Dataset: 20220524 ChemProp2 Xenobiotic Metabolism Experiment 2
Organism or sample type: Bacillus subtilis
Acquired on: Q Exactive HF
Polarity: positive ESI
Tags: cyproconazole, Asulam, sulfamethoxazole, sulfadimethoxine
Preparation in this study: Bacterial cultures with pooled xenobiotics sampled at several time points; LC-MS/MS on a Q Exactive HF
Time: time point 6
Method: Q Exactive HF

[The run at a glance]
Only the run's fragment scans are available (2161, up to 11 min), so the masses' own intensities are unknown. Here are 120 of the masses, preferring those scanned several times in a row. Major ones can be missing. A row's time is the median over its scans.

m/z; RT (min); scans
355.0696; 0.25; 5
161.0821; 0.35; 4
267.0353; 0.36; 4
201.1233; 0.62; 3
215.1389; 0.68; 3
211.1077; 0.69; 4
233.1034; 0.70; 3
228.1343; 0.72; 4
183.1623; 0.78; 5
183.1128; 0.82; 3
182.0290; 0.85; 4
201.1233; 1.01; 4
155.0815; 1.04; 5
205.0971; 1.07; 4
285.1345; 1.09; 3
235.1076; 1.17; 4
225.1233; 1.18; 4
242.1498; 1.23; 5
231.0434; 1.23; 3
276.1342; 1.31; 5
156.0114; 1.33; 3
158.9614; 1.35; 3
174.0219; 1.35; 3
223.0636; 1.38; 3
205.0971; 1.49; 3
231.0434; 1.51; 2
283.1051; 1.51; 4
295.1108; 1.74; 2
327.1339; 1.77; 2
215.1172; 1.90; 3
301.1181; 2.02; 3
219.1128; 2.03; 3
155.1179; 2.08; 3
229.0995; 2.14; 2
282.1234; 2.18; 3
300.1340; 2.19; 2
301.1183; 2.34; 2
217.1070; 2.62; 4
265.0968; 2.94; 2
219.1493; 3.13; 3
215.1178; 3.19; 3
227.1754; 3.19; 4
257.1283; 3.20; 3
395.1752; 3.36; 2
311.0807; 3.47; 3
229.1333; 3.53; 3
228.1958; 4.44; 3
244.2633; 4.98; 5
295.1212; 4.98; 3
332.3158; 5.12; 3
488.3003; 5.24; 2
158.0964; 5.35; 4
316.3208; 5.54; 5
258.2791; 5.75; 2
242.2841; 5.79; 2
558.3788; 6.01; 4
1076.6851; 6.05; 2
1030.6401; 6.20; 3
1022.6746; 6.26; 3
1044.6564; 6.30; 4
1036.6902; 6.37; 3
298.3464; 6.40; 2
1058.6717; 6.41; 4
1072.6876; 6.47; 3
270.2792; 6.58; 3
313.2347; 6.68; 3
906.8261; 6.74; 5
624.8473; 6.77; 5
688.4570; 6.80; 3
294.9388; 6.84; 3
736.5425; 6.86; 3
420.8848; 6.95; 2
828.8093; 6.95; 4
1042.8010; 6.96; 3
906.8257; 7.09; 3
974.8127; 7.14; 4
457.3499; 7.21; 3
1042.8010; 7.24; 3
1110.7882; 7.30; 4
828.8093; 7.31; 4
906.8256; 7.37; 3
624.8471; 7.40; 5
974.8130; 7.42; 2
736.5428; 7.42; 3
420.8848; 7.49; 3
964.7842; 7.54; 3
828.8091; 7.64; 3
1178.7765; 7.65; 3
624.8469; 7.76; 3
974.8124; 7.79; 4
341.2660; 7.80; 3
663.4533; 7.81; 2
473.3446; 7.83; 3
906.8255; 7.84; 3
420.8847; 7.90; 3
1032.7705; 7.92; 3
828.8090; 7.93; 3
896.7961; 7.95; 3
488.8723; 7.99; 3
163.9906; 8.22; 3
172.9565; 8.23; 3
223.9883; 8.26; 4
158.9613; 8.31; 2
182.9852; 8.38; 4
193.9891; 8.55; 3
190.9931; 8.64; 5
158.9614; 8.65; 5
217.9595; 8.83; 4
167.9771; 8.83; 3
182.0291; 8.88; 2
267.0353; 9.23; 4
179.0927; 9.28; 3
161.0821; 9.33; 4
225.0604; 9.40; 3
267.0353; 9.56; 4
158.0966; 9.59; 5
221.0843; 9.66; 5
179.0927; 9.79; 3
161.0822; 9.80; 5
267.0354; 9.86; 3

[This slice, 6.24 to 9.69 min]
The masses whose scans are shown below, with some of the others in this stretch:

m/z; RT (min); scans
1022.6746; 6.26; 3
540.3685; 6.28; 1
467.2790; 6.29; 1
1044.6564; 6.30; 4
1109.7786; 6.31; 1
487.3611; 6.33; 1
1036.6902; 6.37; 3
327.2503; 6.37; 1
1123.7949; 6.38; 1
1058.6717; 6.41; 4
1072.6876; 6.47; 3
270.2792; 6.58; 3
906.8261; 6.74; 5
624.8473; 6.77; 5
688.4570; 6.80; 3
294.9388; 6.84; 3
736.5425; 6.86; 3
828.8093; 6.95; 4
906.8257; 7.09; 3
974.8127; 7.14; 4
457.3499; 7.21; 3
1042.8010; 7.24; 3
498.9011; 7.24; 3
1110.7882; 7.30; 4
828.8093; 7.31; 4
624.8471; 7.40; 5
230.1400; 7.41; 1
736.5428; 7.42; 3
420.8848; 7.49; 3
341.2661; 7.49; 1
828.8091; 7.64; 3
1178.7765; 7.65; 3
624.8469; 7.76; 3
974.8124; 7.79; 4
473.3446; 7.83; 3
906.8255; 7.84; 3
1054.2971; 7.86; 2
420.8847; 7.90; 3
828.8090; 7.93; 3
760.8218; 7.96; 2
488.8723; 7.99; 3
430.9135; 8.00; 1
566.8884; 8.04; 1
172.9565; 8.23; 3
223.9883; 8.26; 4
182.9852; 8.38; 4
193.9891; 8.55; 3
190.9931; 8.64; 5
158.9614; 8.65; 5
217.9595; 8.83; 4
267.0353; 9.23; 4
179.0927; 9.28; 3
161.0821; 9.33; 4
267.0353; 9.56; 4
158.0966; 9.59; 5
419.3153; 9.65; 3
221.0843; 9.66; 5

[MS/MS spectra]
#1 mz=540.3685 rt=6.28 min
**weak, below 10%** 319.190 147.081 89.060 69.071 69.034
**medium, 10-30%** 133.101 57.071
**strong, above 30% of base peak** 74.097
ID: Ion formula probably C33H50NO5+. This spectrum alone may not be enough to confirm it.
Peak assignments: 319.190 = C19H27O4+; 133.101 = C10H13+; 74.097 = C4H12N+; 57.071 = C4H9+
Possible structures for C33H49NO5 [M+H]+ (probability): Phe-DCA, CC(CCC(=O)NC(Cc1ccccc1)C(=O)O)C1CCC2C3CCC4CC(O)CCC4(C)C3CC(O)C12C 0.14; other 0.86

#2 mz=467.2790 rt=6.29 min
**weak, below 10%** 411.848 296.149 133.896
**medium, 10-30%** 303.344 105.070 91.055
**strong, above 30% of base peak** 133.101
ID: Ion formula probably C29H39O5+.
Peak assignments: 133.101 = C10H13+; 105.070 = C8H9+; 91.055 = C7H7+
Possible structures for C29H40O6 [M+H-H2O]+ (probability): CCCc1ccc(C2OC(C(O)CO)C3OC(c4ccc(CCC)cc4)OC(CCC)C3O2)cc1 0.23; other 0.77

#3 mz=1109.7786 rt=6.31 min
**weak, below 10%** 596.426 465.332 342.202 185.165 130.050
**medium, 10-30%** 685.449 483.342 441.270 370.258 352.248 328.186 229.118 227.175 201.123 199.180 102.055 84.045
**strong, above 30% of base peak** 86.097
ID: Likely formula C57H101N7O13 ([M+NH4]+, ion C57H105N8O13+). Class: Peptidomimetics.
Peak assignments: 483.342 = C26H47N2O6+; 465.332 = C26H45N2O5+; 370.258 = C20H36NO5+; 352.248 = C20H34NO4+; 342.202 = C16H28N3O5+; 328.186 = C15H26N3O5+; 229.118 = C10H17N2O4+; 227.175 = C12H23N2O2+; 201.123 = C9H17N2O3+; 199.180 = C11H23N2O+; 185.165 = C10H21N2O+; 130.050 = C5H8NO3+; 102.055 = C4H8NO2+; 86.097 = C5H12N+; 84.045 = C4H6NO+

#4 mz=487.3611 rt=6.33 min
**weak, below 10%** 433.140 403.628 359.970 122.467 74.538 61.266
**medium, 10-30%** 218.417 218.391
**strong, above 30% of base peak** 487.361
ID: Ion formula probably C25H52NaO7+. Another ion of the same compound would help confirm this.

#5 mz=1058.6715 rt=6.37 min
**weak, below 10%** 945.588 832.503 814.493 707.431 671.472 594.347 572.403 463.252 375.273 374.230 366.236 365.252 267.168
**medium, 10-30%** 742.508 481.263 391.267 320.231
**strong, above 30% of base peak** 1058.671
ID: Likely formula C53H93N7O13 ([M+Na]+, ion C53H93N7NaO13+). Class: Peptidomimetics.
Peak assignments: 1058.671 = precursor; 945.588 = C47H82N6NaO12+; 375.273 = C19H36N4NaO2+; 320.231 = C16H31N3NaO2+; 267.168 = C12H24N2NaO3+

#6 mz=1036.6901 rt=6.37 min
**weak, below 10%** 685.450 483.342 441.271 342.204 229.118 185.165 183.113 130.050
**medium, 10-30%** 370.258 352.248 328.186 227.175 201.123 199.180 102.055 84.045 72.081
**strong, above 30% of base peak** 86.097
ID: Comes out with scan 5, and the two masses fit one molecule, C53H93N7O13, as [M+Na]+ there and [M+H]+ here. That would make the ion C53H94N7O13+.
Peak assignments: 370.258 = C20H36NO5+; 352.248 = C20H34NO4+; 342.204 = C17H24N7O+; 328.186 = C15H26N3O5+; 229.118 = C10H17N2O4+; 227.175 = C12H23N2O2+; 201.123 = C9H17N2O3+; 199.180 = C11H23N2O+; 185.165 = C10H21N2O+; 183.113 = C9H15N2O2+; 130.050 = C5H8NO3+; 102.055 = C4H8NO2+; 86.097 = C5H12N+; 84.045 = C4H6NO+; 72.081 = C4H10N+

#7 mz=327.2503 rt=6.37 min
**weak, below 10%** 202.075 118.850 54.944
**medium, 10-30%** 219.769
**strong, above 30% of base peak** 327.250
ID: Composition C17H36NaO4+; not identified further. Another ion of the same compound would help confirm this.

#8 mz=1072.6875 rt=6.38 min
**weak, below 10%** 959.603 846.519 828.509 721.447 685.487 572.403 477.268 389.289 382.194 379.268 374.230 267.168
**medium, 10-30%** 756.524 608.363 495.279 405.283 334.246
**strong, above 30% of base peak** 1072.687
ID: [M+Na]+ of C54H95N7O13; a weak lead is CC(C)CCCCCCCCCCC1CC(O)=NC(CCC(=O)O)C(O)=NC(CC(C)C)C(O)=NC(CC(C)C)C(O)=NC(CC(C)C)C(O)=NC(CC(=O)O)C(O)=NC(CC(C)C)C(O)=NC(C(C)C)C(=O)O1 or something close to it. Class: Peptidomimetics.
Peak assignments: 1072.687 = precursor; 959.603 = C48H84N6NaO12+; 389.289 = C20H38N4NaO2+; 267.168 = C12H24N2NaO3+

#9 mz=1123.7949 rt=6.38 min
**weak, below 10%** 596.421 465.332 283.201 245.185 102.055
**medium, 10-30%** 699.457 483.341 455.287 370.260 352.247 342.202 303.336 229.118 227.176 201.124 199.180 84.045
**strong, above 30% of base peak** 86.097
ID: Likely formula C58H103N7O13 ([M+NH4]+, ion C58H107N8O13+).
Peak assignments: 483.341 = C22H43N8O4+; 465.332 = C26H45N2O5+; 352.247 = C18H32N4O3+•; 342.202 = C16H28N3O5+; 245.185 = C12H25N2O3+; 229.118 = C10H17N2O4+; 227.176 = C12H23N2O2+; 201.124 = C9H17N2O3+; 199.180 = C11H23N2O+; 102.055 = C4H8NO2+; 86.097 = C5H12N+; 84.045 = C4H6NO+

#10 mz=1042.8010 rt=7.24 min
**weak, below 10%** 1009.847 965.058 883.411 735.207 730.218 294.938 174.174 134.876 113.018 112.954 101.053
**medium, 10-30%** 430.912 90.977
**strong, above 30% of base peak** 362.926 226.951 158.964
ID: Reads as salt cluster ion.

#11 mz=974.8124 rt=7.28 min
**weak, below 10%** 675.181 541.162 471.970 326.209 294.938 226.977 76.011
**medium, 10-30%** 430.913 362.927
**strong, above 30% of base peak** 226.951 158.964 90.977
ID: Reads as salt cluster ion.

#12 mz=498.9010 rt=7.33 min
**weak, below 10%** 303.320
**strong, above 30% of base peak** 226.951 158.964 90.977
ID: Reads as salt cluster ion.

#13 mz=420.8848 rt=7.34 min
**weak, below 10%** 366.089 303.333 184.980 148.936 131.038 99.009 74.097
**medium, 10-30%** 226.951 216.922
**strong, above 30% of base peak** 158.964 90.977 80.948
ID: Reads as inorganic or metal-containing ion.

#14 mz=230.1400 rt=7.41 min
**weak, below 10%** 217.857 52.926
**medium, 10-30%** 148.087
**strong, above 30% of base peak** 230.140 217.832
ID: Ion formula probably C12H16N5+. This scan alone may not settle the call.

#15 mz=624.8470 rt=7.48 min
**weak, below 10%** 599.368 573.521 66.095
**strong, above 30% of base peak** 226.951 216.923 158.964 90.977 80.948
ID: Reads as inorganic or metal-containing ion.

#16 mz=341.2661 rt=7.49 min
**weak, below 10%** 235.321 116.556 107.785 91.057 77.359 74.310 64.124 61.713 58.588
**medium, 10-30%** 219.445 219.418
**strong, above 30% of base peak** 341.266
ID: Composition C18H38NaO4+; not identified further. Another ion of the same compound would help confirm this.

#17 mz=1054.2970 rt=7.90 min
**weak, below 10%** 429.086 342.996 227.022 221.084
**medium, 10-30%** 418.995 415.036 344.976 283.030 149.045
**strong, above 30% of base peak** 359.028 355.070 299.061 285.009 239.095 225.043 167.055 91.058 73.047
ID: Reads as siloxane background ion.

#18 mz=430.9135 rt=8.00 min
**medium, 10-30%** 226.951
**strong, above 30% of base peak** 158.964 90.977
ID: Reads as salt cluster ion.

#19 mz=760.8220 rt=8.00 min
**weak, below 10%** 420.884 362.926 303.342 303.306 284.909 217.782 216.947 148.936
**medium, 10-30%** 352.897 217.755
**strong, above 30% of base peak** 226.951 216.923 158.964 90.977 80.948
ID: Reads as salt cluster ion (C10H10O20ClNa12+).

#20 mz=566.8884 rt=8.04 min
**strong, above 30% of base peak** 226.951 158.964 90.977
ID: Reads as salt cluster ion.

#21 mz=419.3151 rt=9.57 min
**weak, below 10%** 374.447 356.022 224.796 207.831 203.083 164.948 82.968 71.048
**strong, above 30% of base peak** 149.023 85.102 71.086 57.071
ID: Likely formula C26H42O4 ([M+H]+, ion C26H43O4+). Class: Benzene and substituted derivatives.
Peak assignments: 149.023 = C8H5O3+; 85.102 = C6H13+; 71.086 = C5H11+; 57.071 = C4H9+

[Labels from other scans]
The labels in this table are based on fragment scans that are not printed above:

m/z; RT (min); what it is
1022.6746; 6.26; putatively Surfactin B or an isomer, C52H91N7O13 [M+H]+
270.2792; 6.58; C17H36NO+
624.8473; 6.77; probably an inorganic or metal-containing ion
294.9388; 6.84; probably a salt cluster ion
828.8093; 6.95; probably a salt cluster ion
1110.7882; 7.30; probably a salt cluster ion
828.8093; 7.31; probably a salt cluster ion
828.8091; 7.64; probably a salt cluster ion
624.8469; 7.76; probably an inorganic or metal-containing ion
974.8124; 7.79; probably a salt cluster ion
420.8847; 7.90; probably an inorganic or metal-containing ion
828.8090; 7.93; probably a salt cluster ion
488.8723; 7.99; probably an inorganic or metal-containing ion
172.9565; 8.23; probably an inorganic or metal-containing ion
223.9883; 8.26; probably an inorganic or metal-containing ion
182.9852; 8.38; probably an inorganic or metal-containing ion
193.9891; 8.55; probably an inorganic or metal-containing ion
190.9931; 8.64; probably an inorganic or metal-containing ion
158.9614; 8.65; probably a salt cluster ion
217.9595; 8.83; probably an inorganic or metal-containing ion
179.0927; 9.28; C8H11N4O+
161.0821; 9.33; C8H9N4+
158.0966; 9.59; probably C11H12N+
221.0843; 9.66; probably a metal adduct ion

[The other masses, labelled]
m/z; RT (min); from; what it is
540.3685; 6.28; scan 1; tentatively C33H50NO5+
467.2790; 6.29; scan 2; tentatively C29H39O5+
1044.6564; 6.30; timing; probably [M+Na]+ of the molecule that gives 1022.6746 (putatively Surfactin B or an isomer)
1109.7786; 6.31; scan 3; probably C57H101N7O13 [M+NH4]+
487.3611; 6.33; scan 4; tentatively C25H52NaO7+
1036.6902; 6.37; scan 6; probably C53H93N7O13 [M+H]+
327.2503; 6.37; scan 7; probably C17H36NaO4+
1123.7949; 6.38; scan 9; probably C58H103N7O13 [M+NH4]+
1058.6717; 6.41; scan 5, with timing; probably [M+Na]+ of the molecule that gives 1036.6902 (C53H93N7O13)
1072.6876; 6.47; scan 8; tentatively CC(C)CCCCCCCCCCC1CC(O)=NC(CCC(=O)O)C(O)=NC(CC(C)C)C(O)=NC(CC(C)C)C(O)=NC(CC(C)C)C(O)=NC(CC(=O)O)C(O)=NC(CC(C)C)C(O)=NC(C(C)C)C(=O)O1 or an isomer, C54H95N7O13 [M+Na]+
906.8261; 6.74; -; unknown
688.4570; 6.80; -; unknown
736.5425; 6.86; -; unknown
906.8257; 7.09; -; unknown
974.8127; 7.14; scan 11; probably a salt cluster ion
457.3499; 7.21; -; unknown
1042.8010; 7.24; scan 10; probably a salt cluster ion
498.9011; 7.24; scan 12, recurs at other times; probably a salt cluster ion (perhaps background, or a peak's tail)
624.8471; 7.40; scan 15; probably an inorganic or metal-containing ion
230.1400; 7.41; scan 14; tentatively C12H16N5+
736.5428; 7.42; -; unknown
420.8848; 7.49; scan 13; probably an inorganic or metal-containing ion
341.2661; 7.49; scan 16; probably C18H38NaO4+
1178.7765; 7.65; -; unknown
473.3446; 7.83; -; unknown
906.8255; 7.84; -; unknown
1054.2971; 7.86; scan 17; probably a siloxane background ion
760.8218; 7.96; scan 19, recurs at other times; probably a salt cluster ion (perhaps background, or a peak's tail)
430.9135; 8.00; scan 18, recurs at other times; probably a salt cluster ion (perhaps background, or a peak's tail)
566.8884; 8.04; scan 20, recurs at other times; probably a salt cluster ion (perhaps background, or a peak's tail)
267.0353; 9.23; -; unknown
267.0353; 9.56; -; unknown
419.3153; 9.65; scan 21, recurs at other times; probably C26H42O4 [M+H]+ (perhaps background, or a peak's tail)

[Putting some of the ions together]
- At 6.26 min, 2 masses probably come from one molecule, putatively Surfactin B or an isomer (C52H91N7O13): 1022.6746 [M+H]+ and 1044.6564 [M+Na]+.
- At 6.37 min, 2 masses probably come from one molecule, C53H93N7O13: 1036.6902 [M+H]+ and 1058.6717 [M+Na]+.